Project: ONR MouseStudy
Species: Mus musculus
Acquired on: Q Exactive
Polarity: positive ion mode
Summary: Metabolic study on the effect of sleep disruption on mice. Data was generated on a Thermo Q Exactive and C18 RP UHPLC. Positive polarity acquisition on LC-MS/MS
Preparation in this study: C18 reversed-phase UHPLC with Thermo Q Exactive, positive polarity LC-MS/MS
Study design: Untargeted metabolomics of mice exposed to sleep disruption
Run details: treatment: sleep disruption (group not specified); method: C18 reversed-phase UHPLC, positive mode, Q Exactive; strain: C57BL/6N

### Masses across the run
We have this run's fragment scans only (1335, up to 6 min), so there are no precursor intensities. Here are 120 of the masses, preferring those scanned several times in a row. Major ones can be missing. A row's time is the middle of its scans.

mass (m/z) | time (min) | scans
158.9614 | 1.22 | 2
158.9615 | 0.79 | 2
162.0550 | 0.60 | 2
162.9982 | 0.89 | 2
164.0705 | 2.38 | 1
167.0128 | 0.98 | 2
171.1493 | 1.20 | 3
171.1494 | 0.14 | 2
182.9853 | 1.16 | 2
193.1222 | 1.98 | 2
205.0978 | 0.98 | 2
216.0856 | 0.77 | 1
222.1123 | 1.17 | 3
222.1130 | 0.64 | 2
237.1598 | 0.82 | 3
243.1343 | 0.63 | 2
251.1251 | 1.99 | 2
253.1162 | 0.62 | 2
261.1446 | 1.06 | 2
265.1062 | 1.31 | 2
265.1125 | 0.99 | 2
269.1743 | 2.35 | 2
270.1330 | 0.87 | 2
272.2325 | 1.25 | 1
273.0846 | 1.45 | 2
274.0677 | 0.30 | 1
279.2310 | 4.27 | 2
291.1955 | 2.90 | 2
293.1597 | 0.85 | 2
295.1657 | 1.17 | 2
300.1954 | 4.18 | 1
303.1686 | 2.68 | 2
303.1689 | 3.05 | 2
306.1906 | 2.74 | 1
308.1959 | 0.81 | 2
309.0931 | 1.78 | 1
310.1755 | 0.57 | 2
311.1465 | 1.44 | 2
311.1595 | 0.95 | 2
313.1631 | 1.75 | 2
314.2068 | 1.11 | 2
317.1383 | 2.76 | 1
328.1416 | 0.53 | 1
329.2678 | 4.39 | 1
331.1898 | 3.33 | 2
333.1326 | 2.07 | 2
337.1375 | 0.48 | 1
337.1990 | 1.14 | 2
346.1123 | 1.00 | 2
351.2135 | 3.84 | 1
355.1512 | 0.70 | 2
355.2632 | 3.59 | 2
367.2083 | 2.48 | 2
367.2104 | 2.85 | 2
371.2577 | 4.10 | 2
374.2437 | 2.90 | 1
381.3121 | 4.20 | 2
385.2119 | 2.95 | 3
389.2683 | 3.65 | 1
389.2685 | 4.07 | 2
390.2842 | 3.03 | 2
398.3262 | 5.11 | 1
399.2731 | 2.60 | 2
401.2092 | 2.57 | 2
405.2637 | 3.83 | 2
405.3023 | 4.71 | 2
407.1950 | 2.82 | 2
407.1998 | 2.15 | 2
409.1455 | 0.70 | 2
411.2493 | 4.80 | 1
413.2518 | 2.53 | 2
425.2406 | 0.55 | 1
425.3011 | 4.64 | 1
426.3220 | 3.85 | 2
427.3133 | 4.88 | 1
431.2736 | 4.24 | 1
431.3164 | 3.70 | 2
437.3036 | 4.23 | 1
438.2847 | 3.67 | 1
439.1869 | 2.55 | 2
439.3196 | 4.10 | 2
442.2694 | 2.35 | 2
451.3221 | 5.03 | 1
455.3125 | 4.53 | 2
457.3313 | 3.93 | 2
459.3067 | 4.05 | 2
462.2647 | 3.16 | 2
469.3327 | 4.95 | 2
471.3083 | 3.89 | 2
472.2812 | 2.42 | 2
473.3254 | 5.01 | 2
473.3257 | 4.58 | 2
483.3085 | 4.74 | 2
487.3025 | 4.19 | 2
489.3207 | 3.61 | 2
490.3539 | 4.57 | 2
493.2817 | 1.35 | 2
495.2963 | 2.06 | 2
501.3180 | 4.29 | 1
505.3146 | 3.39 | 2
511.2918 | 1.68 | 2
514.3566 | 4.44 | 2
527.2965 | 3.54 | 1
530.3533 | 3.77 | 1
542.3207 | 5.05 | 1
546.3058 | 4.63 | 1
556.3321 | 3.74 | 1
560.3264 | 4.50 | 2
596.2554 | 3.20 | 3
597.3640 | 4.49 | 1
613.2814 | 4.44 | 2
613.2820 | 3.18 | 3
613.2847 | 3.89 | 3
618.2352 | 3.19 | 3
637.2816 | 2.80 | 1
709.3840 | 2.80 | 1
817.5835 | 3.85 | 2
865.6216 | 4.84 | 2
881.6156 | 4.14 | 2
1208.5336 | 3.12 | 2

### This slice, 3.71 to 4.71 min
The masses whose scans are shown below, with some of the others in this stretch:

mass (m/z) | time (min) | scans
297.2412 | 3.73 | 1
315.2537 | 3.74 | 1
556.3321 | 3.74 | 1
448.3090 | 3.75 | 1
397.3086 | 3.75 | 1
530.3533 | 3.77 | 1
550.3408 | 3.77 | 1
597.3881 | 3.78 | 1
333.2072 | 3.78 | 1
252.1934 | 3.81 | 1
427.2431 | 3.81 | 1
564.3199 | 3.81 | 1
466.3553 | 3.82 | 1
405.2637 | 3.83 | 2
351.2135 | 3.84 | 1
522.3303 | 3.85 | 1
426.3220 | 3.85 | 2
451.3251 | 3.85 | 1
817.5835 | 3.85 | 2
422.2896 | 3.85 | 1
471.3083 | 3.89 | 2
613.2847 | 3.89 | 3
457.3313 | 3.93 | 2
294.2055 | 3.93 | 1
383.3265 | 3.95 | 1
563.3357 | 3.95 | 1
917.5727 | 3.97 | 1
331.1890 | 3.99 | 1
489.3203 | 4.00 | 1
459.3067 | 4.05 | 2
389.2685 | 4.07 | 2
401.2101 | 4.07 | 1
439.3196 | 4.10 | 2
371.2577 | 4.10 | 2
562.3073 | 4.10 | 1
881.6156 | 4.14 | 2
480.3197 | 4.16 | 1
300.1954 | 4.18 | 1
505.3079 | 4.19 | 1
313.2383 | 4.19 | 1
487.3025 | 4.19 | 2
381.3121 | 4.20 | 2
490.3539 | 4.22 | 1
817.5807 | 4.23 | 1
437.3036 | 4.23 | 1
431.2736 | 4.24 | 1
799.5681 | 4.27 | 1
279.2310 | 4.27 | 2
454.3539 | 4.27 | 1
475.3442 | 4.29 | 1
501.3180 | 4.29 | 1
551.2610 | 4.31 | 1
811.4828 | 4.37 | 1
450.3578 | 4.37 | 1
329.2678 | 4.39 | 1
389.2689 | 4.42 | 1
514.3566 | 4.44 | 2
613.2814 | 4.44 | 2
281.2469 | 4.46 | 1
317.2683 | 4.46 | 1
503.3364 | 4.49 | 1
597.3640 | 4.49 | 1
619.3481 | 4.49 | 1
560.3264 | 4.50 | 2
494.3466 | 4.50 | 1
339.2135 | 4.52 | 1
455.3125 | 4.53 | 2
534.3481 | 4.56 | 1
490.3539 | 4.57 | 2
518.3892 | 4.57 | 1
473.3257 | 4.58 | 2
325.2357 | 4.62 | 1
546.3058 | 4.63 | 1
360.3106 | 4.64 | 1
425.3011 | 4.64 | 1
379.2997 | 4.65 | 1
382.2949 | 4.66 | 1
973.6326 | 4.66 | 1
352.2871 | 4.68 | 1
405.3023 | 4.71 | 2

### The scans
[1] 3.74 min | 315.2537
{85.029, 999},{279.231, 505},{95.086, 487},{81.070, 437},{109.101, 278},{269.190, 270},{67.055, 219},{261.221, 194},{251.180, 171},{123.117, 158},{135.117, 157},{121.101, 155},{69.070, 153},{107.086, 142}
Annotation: Ion C18H35O4+, likely [M+H]+ of C18H34O4; structure open. (p = 0.70).
Peaks: 67.055 = C5H7+; 69.070 = C5H9+; 81.070 = C6H9+; 85.029 = C4H5O2+; 95.086 = C7H11+; 107.086 = C8H11+; 109.101 = C8H13+; 123.117 = C9H15+ loss of C9H20O4; 135.117 = C10H15+; 261.221 = C18H29O+ loss of 3 H2O; 279.231 = C18H31O2+ loss of 2 H2O

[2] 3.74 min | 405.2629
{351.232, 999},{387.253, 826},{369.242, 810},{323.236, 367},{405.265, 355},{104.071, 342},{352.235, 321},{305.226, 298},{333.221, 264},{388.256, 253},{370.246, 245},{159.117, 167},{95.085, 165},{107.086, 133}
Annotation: Ion C24H37O5+, likely [M+H]+ of C24H36O5; structure open. (p = 0.83). Class: Steroids and steroid derivatives.
Structure candidates for C24H36O5 [M+H]+, most likely first: 12alpha-hydroxy-3,7-diketocholanic acid, CC(CCC(=O)O)C1CCC2C3C(=O)CC4CC(=O)CCC4(C)C3CC(O)C12C, p=0.15; 3alpha,12alpha-Dihydroxy-6-oxo-5beta-chol-7-en-24-oic Acid, CC(CCC(=O)O)C1CCC2C3=CC(=O)C4CC(O)CCC4(C)C3CC(O)C21C, p=0.09; 6,7-diketolithocholic acid, CC(CCC(=O)O)C1CCC2C3C(=O)C(=O)C4CC(O)CCC4(C)C3CCC12C, p=0.04; 3alpha-Hydroxy-1,7-dioxo-5beta-cholan-24-oic Acid, CC(CCC(=O)O)C1CCC2C3C(=O)CC4CC(O)CC(=O)C4(C)C3CCC12C, p=0.04; 2beta,3beta-Dihydroxy-6-oxo-5alpha-chol-7-en-24-oic acid, CC(CCC(=O)O)C1CCC2C3=CC(=O)C4CC(O)C(O)CC4(C)C3CCC21C, p=0.03; none of these, p=0.65
Peaks: 95.085 = C7H11+; 107.086 = C8H11+; 159.117 = C12H15+; 305.226 = C23H29+; 323.236 = C23H31O+; 333.221 = C24H29O+; 351.232 = C24H31O2+ loss of 3 H2O; 369.242 = C24H33O3+ loss of 2 H2O; 387.253 = C24H35O4+ loss of H2O; 405.265 = C24H37O5+ precursor

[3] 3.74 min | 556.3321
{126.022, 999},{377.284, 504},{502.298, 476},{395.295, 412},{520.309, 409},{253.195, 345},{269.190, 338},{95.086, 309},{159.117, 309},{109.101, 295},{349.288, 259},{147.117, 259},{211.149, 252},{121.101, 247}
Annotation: Ion C29H50NO7S+, likely [M+H]+ of C29H49NO7S; structure open. (p = 0.85). Class: Steroids and steroid derivatives.
Peaks: 95.086 = C7H11+; 109.101 = C8H13+; 126.022 = C2H8NO3S+; 147.117 = C11H15+; 159.117 = C12H15+; 211.149 = C16H19+; 253.195 = C19H25+; 269.190 = C19H25O+; 349.288 = C26H37+; 377.284 = C27H37O+; 395.295 = C27H39O2+; 502.298 = C29H44NO4S+ loss of 3 H2O; 520.309 = C29H46NO5S+ loss of 2 H2O

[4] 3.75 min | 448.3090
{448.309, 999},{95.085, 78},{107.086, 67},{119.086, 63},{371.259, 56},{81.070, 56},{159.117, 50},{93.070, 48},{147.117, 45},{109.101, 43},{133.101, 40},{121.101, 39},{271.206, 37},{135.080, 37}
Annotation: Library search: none. No formula scored well. Small ions: 159.117 C12H15+, 147.117 C11H15+, 119.086 C9H11+, 109.101 C8H13+, 107.086 C8H11+, 95.085 C7H11+, 93.070 C7H9+, 81.070 C6H9+.

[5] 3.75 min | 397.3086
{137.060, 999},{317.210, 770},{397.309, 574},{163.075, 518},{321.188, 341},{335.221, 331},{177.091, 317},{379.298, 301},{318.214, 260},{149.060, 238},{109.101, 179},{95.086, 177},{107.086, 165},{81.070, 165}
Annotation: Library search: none. No formula scored well. Precursor loses H2O to 379.298. Small ions: 109.101 C8H13+, 107.086 C8H11+, 95.086 C7H11+, 81.070 C6H9+.

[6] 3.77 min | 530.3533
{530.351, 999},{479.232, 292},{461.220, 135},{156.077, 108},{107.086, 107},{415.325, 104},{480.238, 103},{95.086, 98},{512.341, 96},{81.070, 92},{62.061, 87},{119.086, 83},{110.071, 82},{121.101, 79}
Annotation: Ion formula probably C28H52NO6S+. A better scan would help confirm this. (p = 0.71).
Peaks: 62.061 = C2H8NO+; 81.070 = C6H9+; 95.086 = C7H11+; 107.086 = C8H11+; 119.086 = C9H11+; 415.325 = C24H47O3S+ loss of C4H5NO3; 512.341 = C28H50NO5S+ loss of H2O; 530.351 = C28H52NO6S+ precursor

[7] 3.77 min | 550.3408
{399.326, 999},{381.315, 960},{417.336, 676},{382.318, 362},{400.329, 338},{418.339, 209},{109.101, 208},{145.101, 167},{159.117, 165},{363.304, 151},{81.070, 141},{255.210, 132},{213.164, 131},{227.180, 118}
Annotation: Ion formula C27H52NO8S+; adduct and structure open.

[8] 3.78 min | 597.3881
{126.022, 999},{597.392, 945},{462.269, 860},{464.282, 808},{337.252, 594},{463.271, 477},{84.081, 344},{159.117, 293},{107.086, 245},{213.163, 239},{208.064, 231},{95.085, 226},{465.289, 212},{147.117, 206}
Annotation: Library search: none. No formula scored well. Small ions: 159.117 C12H15+, 147.117 C11H15+, 107.086 C8H11+, 95.085 C7H11+, 84.081 C5H10N+. Often a marker: 84.081 (lysine or pipecolate immonium); isomers are possible.

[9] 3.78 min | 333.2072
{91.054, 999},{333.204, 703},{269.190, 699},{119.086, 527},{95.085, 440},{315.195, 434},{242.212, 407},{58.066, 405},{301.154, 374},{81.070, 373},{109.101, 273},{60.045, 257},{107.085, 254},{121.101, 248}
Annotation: Ion C20H29O4+, likely [M+H]+ of C20H28O4; structure open. (p = 0.80).
Peaks: 81.070 = C6H9+; 91.054 = C7H7+; 95.085 = C7H11+; 107.085 = C8H11+; 109.101 = C8H13+; 119.086 = C9H11+; 269.190 = C19H25O+ loss of CH2O2 + H2O; 315.195 = C20H27O3+ loss of H2O; 333.204 = C20H29O4+ precursor

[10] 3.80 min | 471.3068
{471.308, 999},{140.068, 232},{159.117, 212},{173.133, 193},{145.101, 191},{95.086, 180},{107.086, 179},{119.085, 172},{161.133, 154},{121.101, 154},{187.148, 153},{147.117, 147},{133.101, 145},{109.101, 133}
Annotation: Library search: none. No formula scored well. Small ions: 173.133 C13H17+, 161.133 C12H17+, 159.117 C12H15+, 147.117 C11H15+, 145.101 C11H13+, 119.085 C9H11+, 109.101 C8H13+, 107.086 C8H11+, 95.086 C7H11+.

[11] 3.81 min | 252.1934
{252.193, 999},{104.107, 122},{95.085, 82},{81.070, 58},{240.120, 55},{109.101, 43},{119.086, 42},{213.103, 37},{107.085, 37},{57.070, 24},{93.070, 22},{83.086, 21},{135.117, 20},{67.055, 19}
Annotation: Ion C13H27NNaO2+, likely [M+Na]+ of C13H27NO2; structure open. (p = 0.76). Class: Fatty Acyls. Another ion of the same compound would help confirm this.
Peaks: 57.070 = C4H9+ loss of C9H18NNaO2; 67.055 = C5H7+; 81.070 = C6H9+; 83.086 = C6H11+ loss of C7H16NNaO2; 93.070 = C7H9+; 95.085 = C7H11+; 104.107 = C5H14NO+ loss of C8H13NaO; 107.085 = C8H11+; 109.101 = C8H13+; 119.086 = C9H11+; 135.117 = C10H15+; 252.193 = C13H27NNaO2+ precursor

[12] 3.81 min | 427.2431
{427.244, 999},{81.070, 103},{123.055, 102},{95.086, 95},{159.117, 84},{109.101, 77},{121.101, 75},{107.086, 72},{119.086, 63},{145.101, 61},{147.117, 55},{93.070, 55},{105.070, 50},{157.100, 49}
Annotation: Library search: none. Tentative formulas, best first: C21H35N2O7+ 0.26. Small ions: 159.117 C12H15+, 157.100 C12H13+, 147.117 C11H15+, 145.101 C11H13+, 119.086 C9H11+, 109.101 C8H13+, 107.086 C8H11+, 105.070 C8H9+, 95.086 C7H11+, 93.070 C7H9+, 81.070 C6H9+.

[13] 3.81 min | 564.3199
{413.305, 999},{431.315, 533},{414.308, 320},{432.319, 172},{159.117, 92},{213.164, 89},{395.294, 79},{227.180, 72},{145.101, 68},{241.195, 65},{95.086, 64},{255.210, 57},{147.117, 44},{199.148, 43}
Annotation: Ion C27H50NO9S+, likely [M+NH4]+ of C27H46O9S; structure open.

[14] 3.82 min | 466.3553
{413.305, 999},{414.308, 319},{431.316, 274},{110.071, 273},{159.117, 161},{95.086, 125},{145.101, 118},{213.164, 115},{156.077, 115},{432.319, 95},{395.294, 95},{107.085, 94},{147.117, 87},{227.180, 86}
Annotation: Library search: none. No formula scored well. Small ions: 159.117 C12H15+, 147.117 C11H15+, 145.101 C11H13+, 107.085 C8H11+, 95.086 C7H11+.

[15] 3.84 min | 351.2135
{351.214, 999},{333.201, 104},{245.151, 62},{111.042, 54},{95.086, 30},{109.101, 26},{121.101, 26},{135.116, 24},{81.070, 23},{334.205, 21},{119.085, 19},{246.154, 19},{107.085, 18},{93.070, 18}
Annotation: Ion formula probably C18H32NaO5+. The call may need more than this one scan. (p = 0.62).
Peaks: 81.070 = C6H9+; 93.070 = C7H9+; 95.086 = C7H11+; 107.085 = C8H11+; 109.101 = C8H13+; 111.042 = C4H8NaO2+; 119.085 = C9H11+; 135.116 = C10H15+; 245.151 = C14H22NaO2+ loss of C4H10O3; 351.214 = C18H32NaO5+ precursor

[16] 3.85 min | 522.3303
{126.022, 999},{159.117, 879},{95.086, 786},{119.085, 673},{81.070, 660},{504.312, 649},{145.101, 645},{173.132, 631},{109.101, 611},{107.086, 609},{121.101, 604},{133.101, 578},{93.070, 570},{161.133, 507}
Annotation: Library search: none. No formula scored well. Small ions: 173.132 C13H17+, 161.133 C12H17+, 159.117 C12H15+, 145.101 C11H13+, 119.085 C9H11+, 109.101 C8H13+, 107.086 C8H11+, 95.086 C7H11+, 93.070 C7H9+, 81.070 C6H9+.

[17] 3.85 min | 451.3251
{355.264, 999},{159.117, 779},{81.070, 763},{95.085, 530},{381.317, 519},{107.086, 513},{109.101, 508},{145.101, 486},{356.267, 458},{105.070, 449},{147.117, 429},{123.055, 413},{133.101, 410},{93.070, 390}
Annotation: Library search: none. No formula scored well. Small ions: 159.117 C12H15+, 147.117 C11H15+, 145.101 C11H13+, 109.101 C8H13+, 107.086 C8H11+, 105.070 C8H9+, 95.085 C7H11+, 93.070 C7H9+, 81.070 C6H9+.

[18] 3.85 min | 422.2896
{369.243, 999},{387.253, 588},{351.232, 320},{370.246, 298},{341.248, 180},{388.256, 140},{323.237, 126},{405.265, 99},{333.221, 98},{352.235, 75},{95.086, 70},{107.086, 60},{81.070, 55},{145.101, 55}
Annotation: Elutes with scan 2, and the two masses fit one molecule, C24H36O5, as [M+H]+ there and [M+NH4]+ here. [M+NH4]+ of C24H36O5; a weak lead is 3a-7,12-diketo-cholanic-acid, CC(CCC(=O)O)C1CCC2C3C(=O)CC4CC(O)CCC4(C)C3CC(=O)C12C or something close to it. (p = 0.65). Class: Steroids and steroid derivatives.
Structure candidates for C24H36O5 [M+NH4]+, most likely first: 3a-7,12-diketo-cholanic-acid, CC(CCC(=O)O)C1CCC2C3C(=O)CC4CC(O)CCC4(C)C3CC(=O)C12C, p=0.34; 3alpha-Hydroxy-1,7-dioxo-5beta-cholan-24-oic Acid, CC(CCC(=O)O)C1CCC2C3C(=O)CC4CC(O)CC(=O)C4(C)C3CCC12C, p=0.05; CC(CCC(=O)O)C1CCC2C3CC(=O)C4CC(=O)CCC4(C)C3CC(O)C12C, p=0.03; none of these, p=0.58
Peaks: 81.070 = C6H9+; 95.086 = C7H11+; 107.086 = C8H11+; 145.101 = C11H13+; 323.237 = C23H31O+; 333.221 = C24H29O+; 341.248 = C23H33O2+; 351.232 = C24H31O2+; 369.243 = C24H33O3+ loss of 2 H2O + NH3; 387.253 = C24H35O4+ loss of H2O + NH3; 405.265 = C24H37O5+ loss of NH3

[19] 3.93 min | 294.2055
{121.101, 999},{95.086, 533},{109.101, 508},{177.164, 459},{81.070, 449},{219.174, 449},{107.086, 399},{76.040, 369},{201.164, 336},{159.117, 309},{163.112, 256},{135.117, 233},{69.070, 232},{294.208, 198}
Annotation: Ion formula C17H28NO3+; adduct and structure open. (p = 0.99).
Peaks: 69.070 = C5H9+; 76.040 = C2H6NO2+; 81.070 = C6H9+; 95.086 = C7H11+ loss of C10H17NO3; 107.086 = C8H11+ loss of C9H17NO3; 109.101 = C8H13+ loss of C9H15NO3; 135.117 = C10H15+ loss of C7H13NO3; 159.117 = C12H15+ loss of C5H13NO3; 163.112 = C11H15O+ loss of C6H13NO2; 177.164 = C13H21+ loss of C4H7NO3; 201.164 = C15H21+ loss of C2H7NO3; 219.174 = C15H23O+ loss of C2H5NO2; 294.208 = C17H28NO3+ precursor

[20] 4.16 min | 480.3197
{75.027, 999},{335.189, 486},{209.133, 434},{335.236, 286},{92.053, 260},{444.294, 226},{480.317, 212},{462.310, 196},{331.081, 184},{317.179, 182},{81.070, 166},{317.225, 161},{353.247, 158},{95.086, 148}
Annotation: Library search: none. No formula scored well. Precursor loses H2O to 462.310. Small ions: 95.086 C7H11+, 81.070 C6H9+.

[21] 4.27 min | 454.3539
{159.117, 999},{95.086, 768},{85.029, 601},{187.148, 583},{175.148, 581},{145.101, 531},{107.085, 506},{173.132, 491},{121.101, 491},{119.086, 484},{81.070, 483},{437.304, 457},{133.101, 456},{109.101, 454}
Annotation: acylcarnitine; CAR 19:2;O; C26H47NO5; [M+H]+.
Peaks: 81.070 = C6H9+; 85.029 = C4H5O2+; 95.086 = C7H11+; 107.085 = C8H11+; 109.101 = C8H13+; 119.086 = C9H11+; 145.101 = C11H13+; 159.117 = C12H15+; 173.132 = C13H17+; 175.148 = C13H19+; 187.148 = C14H19+

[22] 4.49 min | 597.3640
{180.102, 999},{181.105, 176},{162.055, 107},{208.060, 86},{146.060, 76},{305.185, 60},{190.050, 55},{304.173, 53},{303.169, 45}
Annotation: Tentatively Stercobilinogen, CCC1C(=O)NC(Cc2[nH]c(Cc3[nH]c(CC4NC(=O)C(C)C4CC)c(C)c3CCC(=O)O)c(CCC(=O)O)c2C)C1C (C33H48N4O6, [M+H]+). (p = 0.69). Class: Tetrapyrroles and derivatives.
Structure candidates for C33H48N4O6 [M+H]+, most likely first: Stercobilinogen, CCC1C(=O)NC(Cc2[nH]c(Cc3[nH]c(CC4NC(=O)C(C)C4CC)c(C)c3CCC(=O)O)c(CCC(=O)O)c2C)C1C, p=0.69; none of these, p=0.31
Peaks: 146.060 = C9H8NO+; 162.055 = C9H8NO2+; 180.102 = C10H14NO2+; 190.050 = C10H8NO3+; 208.060 = C10H10NO4+; 303.169 = C17H23N2O3+; 305.185 = C17H25N2O3+

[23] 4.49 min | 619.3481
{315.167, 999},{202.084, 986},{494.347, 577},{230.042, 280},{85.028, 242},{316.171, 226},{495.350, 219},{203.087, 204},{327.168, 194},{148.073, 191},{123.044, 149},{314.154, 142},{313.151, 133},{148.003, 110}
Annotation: Comes out with scan 22, and together they fit one molecule, C33H48N4O6, as [M+H]+ there and [M+Na]+ here. Tentatively Stercobilinogen, CCC1C(=O)NC(Cc2[nH]c(Cc3[nH]c(CC4NC(=O)C(C)C4CC)c(C)c3CCC(=O)O)c(CCC(=O)O)c2C)C1C (C33H48N4O6, [M+Na]+). A better scan would help confirm this. (p = 0.69).
Structure candidates for C33H48N4O6 [M+Na]+, most likely first: Stercobilinogen, CCC1C(=O)NC(Cc2[nH]c(Cc3[nH]c(CC4NC(=O)C(C)C4CC)c(C)c3CCC(=O)O)c(CCC(=O)O)c2C)C1C, p=0.69; none of these, p=0.31
Peaks: 85.028 = C4H5O2+; 123.044 = C7H7O2+; 148.073 = C7H11NNaO+; 202.084 = C10H13NNaO2+; 230.042 = C10H9NNaO4+; 314.154 = C22H20NO+

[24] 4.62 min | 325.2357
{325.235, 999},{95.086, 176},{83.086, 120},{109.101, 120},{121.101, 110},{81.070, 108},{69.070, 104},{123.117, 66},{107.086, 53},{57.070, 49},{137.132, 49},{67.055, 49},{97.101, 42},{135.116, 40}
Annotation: Ion formula probably C17H34NaO4+. (p = 0.76).
Peaks: 57.070 = C4H9+; 67.055 = C5H7+; 69.070 = C5H9+; 81.070 = C6H9+; 83.086 = C6H11+; 95.086 = C7H11+; 97.101 = C7H13+; 107.086 = C8H11+; 109.101 = C8H13+; 123.117 = C9H15+; 135.116 = C10H15+; 137.132 = C10H17+; 325.235 = C17H34NaO4+ precursor

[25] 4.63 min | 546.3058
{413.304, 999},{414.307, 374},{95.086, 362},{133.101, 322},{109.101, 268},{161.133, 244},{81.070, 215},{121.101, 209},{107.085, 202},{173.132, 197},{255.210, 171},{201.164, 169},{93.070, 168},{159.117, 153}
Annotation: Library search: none. No formula scored well. Small ions: 173.132 C13H17+, 161.133 C12H17+, 159.117 C12H15+, 109.101 C8H13+, 107.085 C8H11+, 95.086 C7H11+, 93.070 C7H9+, 81.070 C6H9+.

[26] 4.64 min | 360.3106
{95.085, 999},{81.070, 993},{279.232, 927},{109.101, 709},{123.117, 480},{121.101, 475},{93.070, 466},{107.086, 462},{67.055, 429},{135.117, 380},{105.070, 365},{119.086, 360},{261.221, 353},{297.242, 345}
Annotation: Ion C20H42NO4+, likely [M+NH4]+ of C20H38O4; structure open. (p = 0.85).
Peaks: 67.055 = C5H7+; 81.070 = C6H9+; 93.070 = C7H9+; 95.085 = C7H11+; 105.070 = C8H9+; 107.086 = C8H11+; 109.101 = C8H13+; 119.086 = C9H11+; 123.117 = C9H15+; 135.117 = C10H15+; 261.221 = C18H29O+; 279.232 = C18H31O2+; 297.242 = C18H33O3+

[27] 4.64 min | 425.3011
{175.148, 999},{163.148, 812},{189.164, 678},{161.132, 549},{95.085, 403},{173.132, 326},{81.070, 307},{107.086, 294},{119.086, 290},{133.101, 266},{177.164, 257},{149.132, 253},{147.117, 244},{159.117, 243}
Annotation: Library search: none. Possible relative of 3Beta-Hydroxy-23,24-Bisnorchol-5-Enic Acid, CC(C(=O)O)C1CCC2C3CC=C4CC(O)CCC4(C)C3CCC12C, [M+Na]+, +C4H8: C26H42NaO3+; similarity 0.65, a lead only. Tentative formulas, best first: C23H41N2O5+ 0.63; C21H46O6P+ 0.31. Top candidate: [M+H]+ of C23H40N2O5. Under C23H41N2O5+: fragment formulas: 189.164 C14H21+, 177.164 C13H21+, 175.148 C13H19+, 173.132 C13H17+, 163.148 C12H19+, 161.132 C12H17+, 159.117 C12H15+, 149.132 C11H17+, 147.117 C11H15+, 119.086 C9H11+, 107.086 C8H11+, 95.085 C7H11+, 81.070 C6H9+.

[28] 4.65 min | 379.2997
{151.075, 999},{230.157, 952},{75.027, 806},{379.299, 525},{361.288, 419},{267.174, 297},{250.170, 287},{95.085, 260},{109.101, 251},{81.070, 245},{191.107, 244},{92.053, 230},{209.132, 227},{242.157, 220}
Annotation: Ion formula C27H39O+; adduct and structure open. Another ion of the same compound would help confirm this.

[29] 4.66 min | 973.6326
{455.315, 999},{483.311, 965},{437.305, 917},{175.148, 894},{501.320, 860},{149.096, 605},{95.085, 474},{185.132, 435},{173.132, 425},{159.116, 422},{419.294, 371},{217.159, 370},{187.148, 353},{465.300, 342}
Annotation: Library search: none. No formula scored well. Small ions: 173.132 C13H17+, 159.116 C12H15+, 95.085 C7H11+.

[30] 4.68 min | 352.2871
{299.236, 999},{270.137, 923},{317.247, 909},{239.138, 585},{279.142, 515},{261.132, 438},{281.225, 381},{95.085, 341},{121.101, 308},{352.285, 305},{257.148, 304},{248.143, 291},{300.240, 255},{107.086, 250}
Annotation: Ion C21H38NO3+, likely [M+NH4]+ of C21H34O3; structure open. (p = 0.86).
Structure candidates for C21H34O3 [M+NH4]+, most likely first: CC(=O)C1CCC2C3CC(O)C4CC(O)CCC4(C)C3CCC12C, p=0.27; 5alpha-pregnan-3alpha,11beta-diol-20-one, CC(=O)C1CCC2C3CCC4CC(O)CCC4(C)C3C(O)CC12C, p=0.20; 3alpha,12alpha-Dihydroxy-5beta-pregnan-20-one, CC(=O)C1CCC2C3CCC4CC(O)CCC4(C)C3CC(O)C12C, p=0.10; CC(=O)C1CCC2C3CCC4CC(O)(O)CCC4(C)C3CCC12C, p=0.06; 3beta,14beta-dihydroxy-5beta-pregnane-20-one, CC(=O)C1CCC2(O)C3CCC4CC(O)CCC4(C)C3CCC12C, p=0.05; none of these, p=0.32
Peaks: 95.085 = C7H11+; 107.086 = C8H11+; 281.225 = C21H29+; 299.236 = C21H31O+ loss of 2 H2O + NH3; 317.247 = C21H33O2+ loss of H2O + NH3; 352.285 = C21H38NO3+ precursor

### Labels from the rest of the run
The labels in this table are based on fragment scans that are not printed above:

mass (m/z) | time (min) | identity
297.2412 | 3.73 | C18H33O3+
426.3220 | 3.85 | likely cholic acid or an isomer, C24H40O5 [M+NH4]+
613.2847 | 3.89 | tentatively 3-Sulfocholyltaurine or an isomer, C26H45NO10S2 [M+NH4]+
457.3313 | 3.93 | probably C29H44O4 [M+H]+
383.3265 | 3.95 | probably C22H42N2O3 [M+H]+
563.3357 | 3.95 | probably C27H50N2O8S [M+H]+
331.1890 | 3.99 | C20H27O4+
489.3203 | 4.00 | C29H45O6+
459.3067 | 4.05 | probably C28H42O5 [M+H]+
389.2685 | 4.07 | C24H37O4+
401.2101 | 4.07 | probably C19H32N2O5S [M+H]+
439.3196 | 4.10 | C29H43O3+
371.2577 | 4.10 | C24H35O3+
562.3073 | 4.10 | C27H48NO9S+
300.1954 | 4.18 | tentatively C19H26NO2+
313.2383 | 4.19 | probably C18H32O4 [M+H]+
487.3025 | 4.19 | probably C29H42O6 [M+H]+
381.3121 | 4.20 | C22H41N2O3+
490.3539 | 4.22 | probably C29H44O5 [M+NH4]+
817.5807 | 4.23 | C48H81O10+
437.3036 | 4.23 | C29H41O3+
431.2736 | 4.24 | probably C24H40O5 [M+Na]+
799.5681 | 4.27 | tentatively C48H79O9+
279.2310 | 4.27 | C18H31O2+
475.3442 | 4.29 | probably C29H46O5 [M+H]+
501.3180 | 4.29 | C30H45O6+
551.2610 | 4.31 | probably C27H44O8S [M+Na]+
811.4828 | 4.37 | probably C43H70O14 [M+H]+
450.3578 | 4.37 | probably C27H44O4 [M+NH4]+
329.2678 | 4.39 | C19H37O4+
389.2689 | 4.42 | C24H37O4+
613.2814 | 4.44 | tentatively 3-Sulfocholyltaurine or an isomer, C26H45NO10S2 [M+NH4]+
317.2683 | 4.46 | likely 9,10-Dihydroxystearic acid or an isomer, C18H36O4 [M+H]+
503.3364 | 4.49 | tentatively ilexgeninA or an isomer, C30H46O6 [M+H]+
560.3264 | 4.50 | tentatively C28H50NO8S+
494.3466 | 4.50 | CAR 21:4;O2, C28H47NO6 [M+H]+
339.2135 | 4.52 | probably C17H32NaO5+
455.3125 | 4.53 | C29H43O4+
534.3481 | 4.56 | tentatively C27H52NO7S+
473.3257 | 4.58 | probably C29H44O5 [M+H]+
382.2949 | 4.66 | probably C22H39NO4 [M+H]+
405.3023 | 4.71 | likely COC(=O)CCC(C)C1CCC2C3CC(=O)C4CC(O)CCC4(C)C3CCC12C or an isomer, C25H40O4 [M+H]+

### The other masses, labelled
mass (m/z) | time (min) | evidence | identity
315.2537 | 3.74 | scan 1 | probably C18H34O4 [M+H]+
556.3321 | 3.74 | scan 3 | probably C29H49NO7S [M+H]+
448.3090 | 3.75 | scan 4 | unlabelled
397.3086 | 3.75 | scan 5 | unlabelled
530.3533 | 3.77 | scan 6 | tentatively C28H52NO6S+
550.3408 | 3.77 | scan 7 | probably C27H52NO8S+
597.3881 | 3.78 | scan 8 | unlabelled
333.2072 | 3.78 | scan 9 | probably C20H28O4 [M+H]+
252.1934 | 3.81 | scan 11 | probably C13H27NO2 [M+Na]+
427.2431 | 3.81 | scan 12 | unlabelled
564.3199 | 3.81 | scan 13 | probably C27H46O9S [M+NH4]+
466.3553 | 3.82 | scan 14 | unlabelled
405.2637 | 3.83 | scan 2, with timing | probably [M+H]+ of the molecule that gives 422.2896 (tentatively 3a-7,12-diketo-cholanic-acid or an isomer)
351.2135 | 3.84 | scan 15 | tentatively C18H32NaO5+
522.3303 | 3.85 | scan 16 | unlabelled
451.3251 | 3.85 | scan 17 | unlabelled
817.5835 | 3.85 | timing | probably [2M+H]+ of the molecule that gives 426.3220 (likely cholic acid or an isomer)
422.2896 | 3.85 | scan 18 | tentatively 3a-7,12-diketo-cholanic-acid or an isomer, C24H36O5 [M+NH4]+
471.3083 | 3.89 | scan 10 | unlabelled
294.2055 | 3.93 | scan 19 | C17H28NO3+
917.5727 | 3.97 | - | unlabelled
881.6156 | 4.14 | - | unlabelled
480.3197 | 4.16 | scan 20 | unlabelled
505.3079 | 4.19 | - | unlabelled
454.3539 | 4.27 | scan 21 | CAR 19:2;O, C26H47NO5 [M+H]+
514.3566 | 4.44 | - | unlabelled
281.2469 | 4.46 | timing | probably [M+H-2H2O]+ of the molecule that gives 317.2683 (likely 9,10-Dihydroxystearic acid or an isomer)
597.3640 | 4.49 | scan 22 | tentatively Stercobilinogen, C33H48N4O6 [M+H]+
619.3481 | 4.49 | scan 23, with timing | probably [M+Na]+ of the molecule that gives 597.3640 (tentatively Stercobilinogen)
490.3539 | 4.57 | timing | probably [M+NH4]+ of the molecule that gives 473.3257 (C29H44O5)
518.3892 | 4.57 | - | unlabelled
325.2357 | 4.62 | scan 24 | tentatively C17H34NaO4+
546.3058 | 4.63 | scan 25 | unlabelled
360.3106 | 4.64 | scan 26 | probably C20H38O4 [M+NH4]+
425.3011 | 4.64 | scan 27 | unlabelled
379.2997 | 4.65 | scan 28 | probably C27H39O+
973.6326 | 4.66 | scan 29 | unlabelled
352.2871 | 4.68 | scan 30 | probably C21H34O3 [M+NH4]+

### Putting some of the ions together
- At 3.85 min, 2 masses probably come from one molecule, likely cholic acid or an isomer (C24H40O5): 426.3220 [M+NH4]+ and 817.5835 [2M+H]+.
- At 3.85 min, 2 masses probably come from one molecule, tentatively 3a-7,12-diketo-cholanic-acid or an isomer (C24H36O5): 422.2896 [M+NH4]+ and 405.2637 [M+H]+.
- At 4.46 min, 2 masses probably come from one molecule, likely 9,10-Dihydroxystearic acid or an isomer (C18H36O4): 317.2683 [M+H]+ and 281.2469 [M+H-2H2O]+.
- At 4.49 min, 2 masses probably come from one molecule, tentatively Stercobilinogen (C33H48N4O6): 597.3640 [M+H]+ and 619.3481 [M+Na]+.
- At 4.58 min, 2 masses probably come from one molecule, C29H44O5: 473.3257 [M+H]+ and 490.3539 [M+NH4]+.